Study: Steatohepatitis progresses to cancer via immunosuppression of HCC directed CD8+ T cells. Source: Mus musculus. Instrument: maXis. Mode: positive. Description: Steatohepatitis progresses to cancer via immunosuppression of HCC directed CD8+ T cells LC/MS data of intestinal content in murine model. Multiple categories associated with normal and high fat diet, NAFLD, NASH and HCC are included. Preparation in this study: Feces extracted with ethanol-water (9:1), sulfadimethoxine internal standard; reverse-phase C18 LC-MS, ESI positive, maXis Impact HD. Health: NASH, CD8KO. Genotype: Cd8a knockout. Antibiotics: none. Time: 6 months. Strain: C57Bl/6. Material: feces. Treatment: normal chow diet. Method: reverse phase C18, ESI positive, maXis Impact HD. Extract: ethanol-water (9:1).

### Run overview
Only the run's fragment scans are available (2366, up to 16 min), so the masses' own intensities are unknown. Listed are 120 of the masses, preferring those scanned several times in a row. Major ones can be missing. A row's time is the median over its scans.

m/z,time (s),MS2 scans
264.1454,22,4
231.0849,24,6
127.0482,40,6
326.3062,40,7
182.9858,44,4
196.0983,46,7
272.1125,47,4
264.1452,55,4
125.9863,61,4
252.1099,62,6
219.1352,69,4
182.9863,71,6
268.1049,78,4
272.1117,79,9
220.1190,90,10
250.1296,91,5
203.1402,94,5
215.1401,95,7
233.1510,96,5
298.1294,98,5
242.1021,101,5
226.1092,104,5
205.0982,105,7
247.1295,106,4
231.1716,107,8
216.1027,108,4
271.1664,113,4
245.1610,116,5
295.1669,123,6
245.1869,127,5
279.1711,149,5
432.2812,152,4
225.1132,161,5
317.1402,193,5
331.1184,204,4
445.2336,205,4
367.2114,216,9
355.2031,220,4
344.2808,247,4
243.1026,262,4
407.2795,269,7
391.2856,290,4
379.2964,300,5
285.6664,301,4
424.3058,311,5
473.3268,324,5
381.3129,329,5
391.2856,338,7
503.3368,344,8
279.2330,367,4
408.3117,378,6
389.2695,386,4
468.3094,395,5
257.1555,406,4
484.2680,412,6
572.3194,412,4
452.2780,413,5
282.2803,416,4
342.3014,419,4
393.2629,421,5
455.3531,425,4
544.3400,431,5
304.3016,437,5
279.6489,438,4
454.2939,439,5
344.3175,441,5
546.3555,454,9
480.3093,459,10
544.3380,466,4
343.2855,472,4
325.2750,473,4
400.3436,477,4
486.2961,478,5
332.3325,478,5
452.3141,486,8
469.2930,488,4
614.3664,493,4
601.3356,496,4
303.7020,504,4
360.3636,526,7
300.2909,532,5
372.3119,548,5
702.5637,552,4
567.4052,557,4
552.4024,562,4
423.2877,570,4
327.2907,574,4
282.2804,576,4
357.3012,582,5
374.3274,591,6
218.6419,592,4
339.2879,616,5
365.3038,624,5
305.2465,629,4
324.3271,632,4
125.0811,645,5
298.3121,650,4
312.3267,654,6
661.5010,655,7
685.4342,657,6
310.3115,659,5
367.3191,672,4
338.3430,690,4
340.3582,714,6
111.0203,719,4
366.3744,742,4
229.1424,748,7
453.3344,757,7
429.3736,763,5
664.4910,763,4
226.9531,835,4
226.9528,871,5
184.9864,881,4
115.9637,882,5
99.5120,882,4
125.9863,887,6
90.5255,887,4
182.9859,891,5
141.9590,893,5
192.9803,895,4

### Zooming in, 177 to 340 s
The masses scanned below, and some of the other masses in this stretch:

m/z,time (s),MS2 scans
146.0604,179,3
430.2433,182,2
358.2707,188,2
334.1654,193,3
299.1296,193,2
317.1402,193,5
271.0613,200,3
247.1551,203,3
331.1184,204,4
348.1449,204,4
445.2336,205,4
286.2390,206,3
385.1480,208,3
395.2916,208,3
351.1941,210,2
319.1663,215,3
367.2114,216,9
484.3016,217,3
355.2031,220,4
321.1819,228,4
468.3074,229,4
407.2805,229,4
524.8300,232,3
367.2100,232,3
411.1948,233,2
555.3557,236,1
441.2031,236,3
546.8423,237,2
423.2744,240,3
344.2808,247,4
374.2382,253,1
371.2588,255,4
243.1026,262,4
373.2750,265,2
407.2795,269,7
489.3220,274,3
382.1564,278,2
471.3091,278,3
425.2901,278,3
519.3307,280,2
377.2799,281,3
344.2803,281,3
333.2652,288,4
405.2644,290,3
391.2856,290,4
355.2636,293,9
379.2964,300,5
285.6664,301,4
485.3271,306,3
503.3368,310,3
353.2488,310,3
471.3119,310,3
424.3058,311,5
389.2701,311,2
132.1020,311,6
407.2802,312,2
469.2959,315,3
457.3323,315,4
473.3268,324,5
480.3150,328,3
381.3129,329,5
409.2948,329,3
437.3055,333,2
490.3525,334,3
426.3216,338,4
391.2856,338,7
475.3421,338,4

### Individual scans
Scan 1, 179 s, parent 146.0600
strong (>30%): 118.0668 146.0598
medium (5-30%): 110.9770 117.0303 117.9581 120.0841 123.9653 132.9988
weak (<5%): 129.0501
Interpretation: Ion formula C9H8NO+; adduct and structure open. A better scan would help confirm this.

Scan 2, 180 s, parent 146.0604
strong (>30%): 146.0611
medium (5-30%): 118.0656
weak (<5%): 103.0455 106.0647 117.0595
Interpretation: Ion formula C9H8NO+; adduct and structure open.
Annotated peaks:
  146.0611: C9H8NO+ (precursor)
  118.0656: C8H8N+ (CO lost)

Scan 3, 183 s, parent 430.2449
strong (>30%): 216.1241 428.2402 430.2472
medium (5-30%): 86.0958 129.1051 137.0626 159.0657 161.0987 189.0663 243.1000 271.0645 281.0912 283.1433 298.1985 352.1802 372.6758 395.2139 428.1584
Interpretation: Best ion formula, uncertain: C21H36NO8+. A better scan would help confirm this.

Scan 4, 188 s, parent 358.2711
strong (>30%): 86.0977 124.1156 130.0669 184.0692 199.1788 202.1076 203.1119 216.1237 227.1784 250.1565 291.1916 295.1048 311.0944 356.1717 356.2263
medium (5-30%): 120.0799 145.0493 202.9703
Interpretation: Best ion formula, uncertain: C18H36N3O4+.

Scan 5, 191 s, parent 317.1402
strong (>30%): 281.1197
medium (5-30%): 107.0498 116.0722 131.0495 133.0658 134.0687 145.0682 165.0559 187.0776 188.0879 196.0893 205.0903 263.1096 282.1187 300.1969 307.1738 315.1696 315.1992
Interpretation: Best ion formula, uncertain: C18H21O5+. A better scan would help confirm this.
Annotated peaks:
  281.1197: C18H17O3+ (2 H2O lost)
  165.0559: C9H9O3+
  133.0658: C9H9O+
  131.0495: C9H7O+
  107.0498: C7H7O+

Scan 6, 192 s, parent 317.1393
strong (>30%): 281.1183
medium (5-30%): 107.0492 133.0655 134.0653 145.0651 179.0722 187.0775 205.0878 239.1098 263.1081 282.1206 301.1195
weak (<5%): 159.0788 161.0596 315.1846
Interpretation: C18H21O5+; most likely C18H20O5 as [M+H]+. No structure assigned. A better scan would help confirm this.
Annotated peaks:
  281.1183: C18H17O3+ (2 H2O lost)
  263.1081: C18H15O2+ (3 H2O lost)
  205.0878: C12H13O3+
  161.0596: C10H9O2+
  145.0651: C10H9O+
  133.0655: C9H9O+
  107.0492: C7H7O+

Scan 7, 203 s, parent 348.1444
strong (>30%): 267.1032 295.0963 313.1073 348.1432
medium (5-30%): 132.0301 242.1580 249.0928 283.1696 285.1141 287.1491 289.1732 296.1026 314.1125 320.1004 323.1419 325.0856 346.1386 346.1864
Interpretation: Ion formula C18H22NO6+; adduct and structure open.
Annotated peaks:
  348.1432: C18H22NO6+ (precursor)
  313.1073: C18H17O5+ (H2O + NH3 lost)
  295.0963: C18H15O4+ (2 H2O + NH3 lost)
  285.1141: C17H17O4+ (CH5NO2 lost)
  267.1032: C17H15O3+
  249.0928: C17H13O2+
  132.0301: C4H6NO4+

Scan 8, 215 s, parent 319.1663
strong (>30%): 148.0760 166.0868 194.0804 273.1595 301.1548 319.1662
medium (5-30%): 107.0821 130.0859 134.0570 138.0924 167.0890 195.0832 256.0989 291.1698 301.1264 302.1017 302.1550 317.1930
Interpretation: C17H23N2O4+; most likely C17H22N2O4 as [M+H]+. No structure assigned.
Annotated peaks:
  319.1662: C17H23N2O4+ (precursor)
  301.1548: C17H21N2O3+ (H2O lost)
  291.1698: C16H23N2O3+ (CO lost)
  273.1595: C16H21N2O2+ (CH2O2 lost)
  256.0989: C15H14NO3+
  166.0868: C9H12NO2+
  148.0760: C9H10NO+
  138.0924: C8H12NO+
  130.0859: C6H12NO2+
  107.0821: C3H11N2O2+

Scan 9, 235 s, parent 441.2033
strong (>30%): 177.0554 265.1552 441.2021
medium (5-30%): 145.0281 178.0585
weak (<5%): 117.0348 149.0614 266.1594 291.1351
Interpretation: Diferuloyl putrescine, C24H28N2O6, [M+H]+, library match (level 2). SMILES COc1cc(C=CC(=O)NCCCCNC(=O)C=Cc2ccc(O)c(OC)c2)ccc1O. Belongs to Benzenoids / Phenols.
Annotated peaks:
  441.2021: C24H29N2O6+ (precursor)
  291.1351: C15H19N2O4+
  265.1552: C14H21N2O3+
  177.0554: C10H9O3+ feruloyl acylium
  145.0281: C9H5O2+
  117.0348: C8H5O+

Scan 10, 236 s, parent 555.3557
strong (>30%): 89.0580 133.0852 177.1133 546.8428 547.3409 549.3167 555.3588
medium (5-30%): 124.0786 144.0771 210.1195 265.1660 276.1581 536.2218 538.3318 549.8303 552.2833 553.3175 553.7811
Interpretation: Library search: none. Formula: undetermined. Precursor loses NH3 to 538.3318.

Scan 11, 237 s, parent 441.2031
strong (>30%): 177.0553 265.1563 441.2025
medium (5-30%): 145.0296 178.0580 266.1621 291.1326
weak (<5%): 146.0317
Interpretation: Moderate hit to Diferuloyl putrescine, COc1cc(C=CC(=O)NCCCCNC(=O)C=Cc2ccc(O)c(OC)c2)ccc1O; C24H28N2O6 as [M+H]+. The formula is firmer than the structure.
Annotated peaks:
  441.2025: C24H29N2O6+ (precursor)
  265.1563: C14H21N2O3+
  177.0553: C10H9O3+
  145.0296: C9H5O2+

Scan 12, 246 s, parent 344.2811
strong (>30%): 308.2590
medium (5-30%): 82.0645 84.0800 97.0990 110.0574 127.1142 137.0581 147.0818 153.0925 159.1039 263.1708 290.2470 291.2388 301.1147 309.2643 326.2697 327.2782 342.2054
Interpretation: Ion formula C19H38NO4+; adduct and structure open.
Annotated peaks:
  326.2697: C19H36NO3+ (H2O lost)
  308.2590: C19H34NO2+ (2 H2O lost)
  153.0925: C9H13O2+
  147.0818: C10H11O+
  84.0800: C5H10N+
  82.0645: C5H8N+

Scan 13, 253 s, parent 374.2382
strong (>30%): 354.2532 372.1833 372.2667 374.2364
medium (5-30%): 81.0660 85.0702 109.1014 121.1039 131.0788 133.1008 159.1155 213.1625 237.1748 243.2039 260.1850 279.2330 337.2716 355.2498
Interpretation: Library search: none. Formula: undetermined. Small ions: 133.1008 C10H13+, 109.1014 C8H13+.

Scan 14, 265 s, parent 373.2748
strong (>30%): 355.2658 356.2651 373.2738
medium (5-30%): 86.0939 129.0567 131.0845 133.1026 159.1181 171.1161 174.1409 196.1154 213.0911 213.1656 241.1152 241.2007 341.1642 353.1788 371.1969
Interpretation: Ion formula C24H37O3+; adduct and structure open. Likely class: Steroids and steroid derivatives.
Annotated peaks:
  373.2738: C24H37O3+ (precursor)
  355.2658: C24H35O2+ (H2O lost)
  213.1656: C16H21+
  159.1181: C12H15+
  133.1026: C10H13+
Structure candidates, most likely first:
  cholic acid, CC(CCC(=O)O)C1CCC2C3C(O)CC4CC(O)CCC4(C)C3CC(O)C12C as [M+H-2H2O]+ (0.07)
  3beta,7beta-Dihydroxychol-5-en-24-oic Acid, CC(CCC(=O)O)C1CCC2C3C(O)C=C4CC(O)CCC4(C)C3CCC12C as [M+H-H2O]+ (0.03)
  other (0.90)

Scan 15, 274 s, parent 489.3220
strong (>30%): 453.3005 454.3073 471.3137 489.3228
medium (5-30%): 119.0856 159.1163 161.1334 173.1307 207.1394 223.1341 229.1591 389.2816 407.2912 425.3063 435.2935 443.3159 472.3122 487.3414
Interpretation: Ion formula C29H45O6+; adduct and structure open.
Annotated peaks:
  489.3228: C29H45O6+ (precursor)
  471.3137: C29H43O5+ (H2O lost)
  454.3073: C29H42O4+•
  453.3005: C29H41O4+ (2 H2O lost)
  443.3159: C28H43O4+ (CH2O2 lost)
  435.2935: C29H39O3+ (3 H2O lost)
  425.3063: C28H41O3+ (CH2O2 + H2O lost)
  229.1591: C16H21O+
  223.1341: C13H19O3+
  207.1394: C13H19O2+
  161.1334: C12H17+
  119.0856: C9H11+
Structure candidates for C29H44O6 [M+H]+, most likely first:
  CC1(C)CCC2(C(=O)O)CCC3=C(CCC4C3(C)CCC3C4(C)CC(O)C(O)C3(C)C(=O)O)C2C1 (0.12)
  other (0.88)

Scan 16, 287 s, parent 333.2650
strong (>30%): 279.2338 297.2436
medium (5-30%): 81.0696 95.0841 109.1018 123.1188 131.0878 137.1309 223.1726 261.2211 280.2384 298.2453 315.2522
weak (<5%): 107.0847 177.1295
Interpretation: C18H37O5+; most likely C18H36O5 as [M+H]+. No structure assigned. Likely class: Fatty Acyls.
Annotated peaks:
  315.2522: C18H35O4+ (H2O lost)
  297.2436: C18H33O3+ (2 H2O lost)
  279.2338: C18H31O2+ (3 H2O lost)
  261.2211: C18H29O+
  109.1018: C8H13+
  81.0696: C6H9+

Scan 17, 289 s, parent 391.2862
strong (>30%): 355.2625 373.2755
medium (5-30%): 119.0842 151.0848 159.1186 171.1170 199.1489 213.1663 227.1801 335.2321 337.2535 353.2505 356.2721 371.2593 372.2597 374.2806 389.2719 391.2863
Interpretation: Ion formula C24H39O4+; adduct and structure open. Likely class: Steroids and steroid derivatives.
Annotated peaks:
  391.2863: C24H39O4+ (precursor)
  373.2755: C24H37O3+ (H2O lost)
  356.2721: C24H36O2+•
  355.2625: C24H35O2+ (2 H2O lost)
  337.2535: C24H33O+ (3 H2O lost)
  227.1801: C17H23+
  199.1489: C15H19+
  171.1170: C13H15+

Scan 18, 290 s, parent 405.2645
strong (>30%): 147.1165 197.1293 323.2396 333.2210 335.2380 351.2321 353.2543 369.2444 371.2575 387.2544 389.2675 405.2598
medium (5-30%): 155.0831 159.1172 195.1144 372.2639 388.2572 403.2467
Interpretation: Ion formula C24H37O5+; adduct and structure open. Likely class: Steroids and steroid derivatives.
Annotated peaks:
  387.2544: C24H35O4+ (H2O lost)
  369.2444: C24H33O3+ (2 H2O lost)
  351.2321: C24H31O2+ (3 H2O lost)
  333.2210: C24H29O+
  323.2396: C23H31O+
  159.1172: C12H15+
  147.1165: C11H15+

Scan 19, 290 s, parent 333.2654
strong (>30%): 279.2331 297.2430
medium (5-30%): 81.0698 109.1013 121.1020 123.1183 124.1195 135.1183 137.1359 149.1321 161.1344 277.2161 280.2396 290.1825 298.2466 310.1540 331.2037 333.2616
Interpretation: C18H37O5+; most likely C18H36O5 as [M+H]+. No structure assigned. Likely class: Fatty Acyls.
Annotated peaks:
  333.2616: C18H37O5+ (precursor)
  297.2430: C18H33O3+ (2 H2O lost)
  279.2331: C18H31O2+ (3 H2O lost)
  149.1321: C11H17+
  135.1183: C10H15+
  123.1183: C9H15+
  121.1020: C9H13+
  109.1013: C8H13+
  81.0698: C6H9+

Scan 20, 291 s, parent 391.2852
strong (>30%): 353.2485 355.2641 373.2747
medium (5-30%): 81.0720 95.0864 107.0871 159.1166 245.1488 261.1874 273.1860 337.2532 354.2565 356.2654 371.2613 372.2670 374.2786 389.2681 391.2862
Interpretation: Ion formula C24H39O4+; adduct and structure open. Likely class: Steroids and steroid derivatives.
Annotated peaks:
  391.2862: C24H39O4+ (precursor)
  373.2747: C24H37O3+ (H2O lost)
  355.2641: C24H35O2+ (2 H2O lost)
  354.2565: C24H34O2+•
  337.2532: C24H33O+ (3 H2O lost)
  273.1860: C18H25O2+
  261.1874: C17H25O2+
  159.1166: C12H15+
  95.0864: C7H11+

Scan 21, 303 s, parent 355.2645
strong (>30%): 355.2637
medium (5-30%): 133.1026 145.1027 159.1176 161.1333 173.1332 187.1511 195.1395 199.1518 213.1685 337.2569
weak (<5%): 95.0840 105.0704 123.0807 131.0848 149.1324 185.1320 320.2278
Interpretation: Ion formula C24H35O2+; adduct and structure open.
Annotated peaks:
  355.2637: C24H35O2+ (precursor)
  195.1395: C12H19O2+
  185.1320: C14H17+
  173.1332: C13H17+
  161.1333: C12H17+
  159.1176: C12H15+
  149.1324: C11H17+
  145.1027: C11H13+
  133.1026: C10H13+
  123.0807: C8H11O+
  105.0704: C8H9+

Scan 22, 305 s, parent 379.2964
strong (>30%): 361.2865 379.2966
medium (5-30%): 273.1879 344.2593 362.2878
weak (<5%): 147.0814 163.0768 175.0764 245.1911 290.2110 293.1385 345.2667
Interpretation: Best ion formula, uncertain: C22H39N2O3+.
Annotated peaks:
  379.2966: C22H39N2O3+ (precursor)
  361.2865: C22H37N2O2+ (H2O lost)
  344.2593: C22H34NO2+ (H2O + NH3 lost)
  290.2110: C18H28NO2+ (C4H11NO lost)
  245.1911: C17H25O+
  175.0764: C11H11O2+
  163.0768: C10H11O2+
  147.0814: C10H11O+

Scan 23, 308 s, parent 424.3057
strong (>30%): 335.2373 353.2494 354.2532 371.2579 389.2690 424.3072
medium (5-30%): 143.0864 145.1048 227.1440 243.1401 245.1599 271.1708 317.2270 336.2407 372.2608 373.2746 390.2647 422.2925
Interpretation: C24H42NO5+; most likely C24H38O5 as [M+NH4]+. No structure assigned. Likely class: Steroids and steroid derivatives.
Annotated peaks:
  424.3072: C24H42NO5+ (precursor)
  390.2647: C23H36NO4+
  389.2690: C24H37O4+ (H2O + NH3 lost)
  371.2579: C24H35O3+ (2 H2O + NH3 lost)
  353.2494: C24H33O2+
  335.2373: C24H31O+
  227.1440: C16H19O+
  143.0864: C11H11+

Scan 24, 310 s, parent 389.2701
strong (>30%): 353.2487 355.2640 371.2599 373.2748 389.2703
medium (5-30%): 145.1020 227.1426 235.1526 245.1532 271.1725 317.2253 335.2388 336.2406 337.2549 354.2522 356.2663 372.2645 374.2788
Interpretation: Appears at about the same time as scan 23, and the two masses fit one molecule, C24H38O5, as [M+NH4]+ there and [M+H-H2O]+ here. So this ion is probably C24H37O4+.
Annotated peaks:
  389.2703: C24H37O4+ (precursor)
  371.2599: C24H35O3+ (H2O lost)
  353.2487: C24H33O2+ (2 H2O lost)
  335.2388: C24H31O+ (3 H2O lost)
  245.1532: C16H21O2+
  227.1426: C16H19O+
  145.1020: C11H13+

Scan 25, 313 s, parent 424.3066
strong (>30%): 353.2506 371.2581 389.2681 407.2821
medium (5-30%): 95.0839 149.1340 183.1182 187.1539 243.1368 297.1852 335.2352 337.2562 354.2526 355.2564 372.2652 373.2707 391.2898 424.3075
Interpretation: Ion formula C24H42NO5+; adduct and structure open.
Annotated peaks:
  424.3075: C24H42NO5+ (precursor)
  407.2821: C24H39O5+ (NH3 lost)
  389.2681: C24H37O4+ (H2O + NH3 lost)
  372.2652: C24H36O3+•
  371.2581: C24H35O3+ (2 H2O + NH3 lost)
  353.2506: C24H33O2+
  183.1182: C14H15+
  149.1340: C11H17+
Structure candidates for C24H38O5 [M+NH4]+, most likely first:
  7-Ketodeoxycholic acid, CC(CCC(=O)O)C1CCC2C3C(=O)CC4CC(O)CCC4(C)C3CC(O)C12C (0.26)
  3beta,7alpha,12alpha-Trihydroxychol-5-en-24-oic Acid, CC(CCC(=O)O)C1CCC2C3C(O)C=C4CC(O)CCC4(C)C3CC(O)C12C (0.05)
  3-Dehydrocholic acid, CC(CCC(=O)O)C1CCC2C3C(O)CC4CC(=O)CCC4(C)C3CC(O)C12C (0.04)
  other (0.65)

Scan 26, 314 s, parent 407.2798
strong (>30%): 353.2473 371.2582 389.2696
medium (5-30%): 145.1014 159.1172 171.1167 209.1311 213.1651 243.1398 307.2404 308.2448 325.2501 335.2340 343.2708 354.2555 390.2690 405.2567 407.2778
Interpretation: Appears at about the same time as scan 23, and together they fit one molecule, C24H38O5, as [M+NH4]+ there and [M+H]+ here. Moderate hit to 3-alpha-7-beta-12-keto, CC(CCC(=O)O)C1CCC2C3C(O)CC4CC(O)CCC4(C)C3CC(=O)C12C; C24H38O5 as [M+H]+. The formula is firmer than the structure. Belongs to Steroids and steroid derivatives.
Annotated peaks:
  407.2778: C24H39O5+ (precursor)
  389.2696: C24H37O4+ (H2O lost)
  371.2582: C24H35O3+ (2 H2O lost)
  353.2473: C24H33O2+ (3 H2O lost)
  213.1651: C16H21+
  171.1167: C13H15+
  159.1172: C12H15+
  145.1014: C11H13+

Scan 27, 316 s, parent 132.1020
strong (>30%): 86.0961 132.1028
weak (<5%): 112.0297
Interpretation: C6H14NO2+; most likely C6H13NO2 as [M+H]+. No structure assigned.
Annotated peaks:
  132.1028: C6H14NO2+ (precursor)
  86.0961: C5H12N+ (CH2O2 lost)

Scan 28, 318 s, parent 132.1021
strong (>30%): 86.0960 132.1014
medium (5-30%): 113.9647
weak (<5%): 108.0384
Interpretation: C6H14NO2+; most likely C6H13NO2 as [M+H]+. No structure assigned. Likely class: Carboxylic acids and derivatives.
Annotated peaks:
  132.1014: C6H14NO2+ (precursor)
  86.0960: C5H12N+ (CH2O2 lost)

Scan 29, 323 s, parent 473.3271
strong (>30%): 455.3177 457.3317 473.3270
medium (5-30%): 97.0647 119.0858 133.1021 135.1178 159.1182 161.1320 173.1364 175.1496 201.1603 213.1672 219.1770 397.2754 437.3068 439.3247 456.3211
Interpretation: Ion formula C29H45O5+; adduct and structure open.
Annotated peaks:
  473.3270: C29H45O5+ (precursor)
  455.3177: C29H43O4+ (H2O lost)
  437.3068: C29H41O3+ (2 H2O lost)
  397.2754: C26H37O3+ (C3H8O2 lost)
  175.1496: C13H19+
  161.1320: C12H17+
  159.1182: C12H15+
  135.1178: C10H15+
  133.1021: C10H13+
  119.0858: C9H11+
  97.0647: C6H9O+

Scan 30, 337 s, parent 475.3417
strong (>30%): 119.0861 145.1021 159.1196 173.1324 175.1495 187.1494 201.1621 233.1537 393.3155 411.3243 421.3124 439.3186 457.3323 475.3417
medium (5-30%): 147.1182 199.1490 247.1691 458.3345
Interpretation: C29H47O5+; most likely C29H46O5 as [M+H]+. No structure assigned.
Annotated peaks:
  475.3417: C29H47O5+ (precursor)
  457.3323: C29H45O4+ (H2O lost)
  421.3124: C29H41O2+ (3 H2O lost)
  393.3155: C28H41O+
  247.1691: C16H23O2+
  233.1537: C15H21O2+
  199.1490: C15H19+
  187.1494: C14H19+
  175.1495: C13H19+
  173.1324: C13H17+
  147.1182: C11H15+
  145.1021: C11H13+
  119.0861: C9H11+

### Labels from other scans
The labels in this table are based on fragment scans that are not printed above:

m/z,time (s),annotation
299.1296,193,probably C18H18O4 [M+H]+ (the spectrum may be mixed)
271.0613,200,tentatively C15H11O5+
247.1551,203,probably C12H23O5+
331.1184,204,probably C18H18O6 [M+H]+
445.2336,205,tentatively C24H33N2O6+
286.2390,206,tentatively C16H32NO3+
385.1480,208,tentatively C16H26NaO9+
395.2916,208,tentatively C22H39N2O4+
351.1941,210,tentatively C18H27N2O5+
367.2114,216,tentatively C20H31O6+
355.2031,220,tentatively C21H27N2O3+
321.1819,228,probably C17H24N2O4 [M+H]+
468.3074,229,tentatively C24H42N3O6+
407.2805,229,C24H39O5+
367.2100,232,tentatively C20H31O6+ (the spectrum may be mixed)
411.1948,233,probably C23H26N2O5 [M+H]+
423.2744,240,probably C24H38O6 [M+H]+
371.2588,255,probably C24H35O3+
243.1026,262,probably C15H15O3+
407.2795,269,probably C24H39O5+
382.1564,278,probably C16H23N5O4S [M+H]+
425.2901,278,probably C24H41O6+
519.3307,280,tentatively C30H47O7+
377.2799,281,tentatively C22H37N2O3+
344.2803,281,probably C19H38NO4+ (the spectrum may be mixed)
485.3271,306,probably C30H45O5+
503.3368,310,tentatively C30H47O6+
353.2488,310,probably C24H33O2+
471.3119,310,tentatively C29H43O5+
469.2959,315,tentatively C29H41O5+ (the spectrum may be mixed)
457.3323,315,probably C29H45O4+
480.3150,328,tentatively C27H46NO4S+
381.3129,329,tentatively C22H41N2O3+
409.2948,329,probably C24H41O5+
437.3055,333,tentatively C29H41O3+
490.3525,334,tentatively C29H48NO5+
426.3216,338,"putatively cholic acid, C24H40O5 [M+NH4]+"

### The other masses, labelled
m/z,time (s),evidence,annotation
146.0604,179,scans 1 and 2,probably C9H8NO+
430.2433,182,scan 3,tentatively C21H36NO8+
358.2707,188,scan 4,tentatively C18H36N3O4+
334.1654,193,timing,probably [M+NH4]+ of the molecule that gives 317.1402 (C18H20O5)
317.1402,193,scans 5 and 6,probably C18H20O5 [M+H]+
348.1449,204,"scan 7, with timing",probably [M+NH4]+ of the molecule that gives 331.1184 (C18H18O6)
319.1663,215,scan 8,probably C17H22N2O4 [M+H]+
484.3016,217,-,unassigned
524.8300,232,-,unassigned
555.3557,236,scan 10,unassigned
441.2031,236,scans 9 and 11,"putatively Diferuloyl putrescine, C24H28N2O6 [M+H]+"
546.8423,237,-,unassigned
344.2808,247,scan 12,C19H38NO4+
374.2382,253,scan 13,unassigned
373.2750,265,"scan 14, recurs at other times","C24H37O3+ (perhaps background, or a peak's tail)"
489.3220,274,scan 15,C29H45O6+
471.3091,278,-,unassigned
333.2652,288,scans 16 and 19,probably C18H36O5 [M+H]+
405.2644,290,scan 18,C24H37O5+
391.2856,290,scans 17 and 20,C24H39O4+
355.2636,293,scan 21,C24H35O2+
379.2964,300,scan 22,tentatively C22H39N2O3+
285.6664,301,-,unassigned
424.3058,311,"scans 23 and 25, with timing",probably [M+NH4]+ of the molecule that gives 407.2802 (tentatively 3-alpha-7-beta-12-keto or an isomer)
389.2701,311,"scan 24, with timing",probably [M+H-H2O]+ of the molecule that gives 407.2802 (tentatively 3-alpha-7-beta-12-keto or an isomer)
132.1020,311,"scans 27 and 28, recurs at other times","probably C6H13NO2 [M+H]+ (perhaps background, or a peak's tail)"
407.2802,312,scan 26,"tentatively 3-alpha-7-beta-12-keto or an isomer, C24H38O5 [M+H]+"
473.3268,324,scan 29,C29H45O5+
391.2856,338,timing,probably [M+H-H2O]+ of the molecule that gives 426.3216 (putatively cholic acid)
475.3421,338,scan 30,probably C29H46O5 [M+H]+

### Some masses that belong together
- At 193 s, 2 masses probably come from one molecule, C18H20O5: 317.1402 [M+H]+ and 334.1654 [M+NH4]+.
- At 204 s, 2 masses probably come from one molecule, C18H18O6: 331.1184 [M+H]+ and 348.1449 [M+NH4]+.
- At 312 s, 3 masses probably come from one molecule, tentatively 3-alpha-7-beta-12-keto or an isomer (C24H38O5): 407.2802 [M+H]+, 424.3058 [M+NH4]+ and 389.2701 [M+H-H2O]+.
- At 338 s, 2 masses probably come from one molecule, putatively cholic acid (C24H40O5): 426.3216 [M+NH4]+ and 391.2856 [M+H-H2O]+.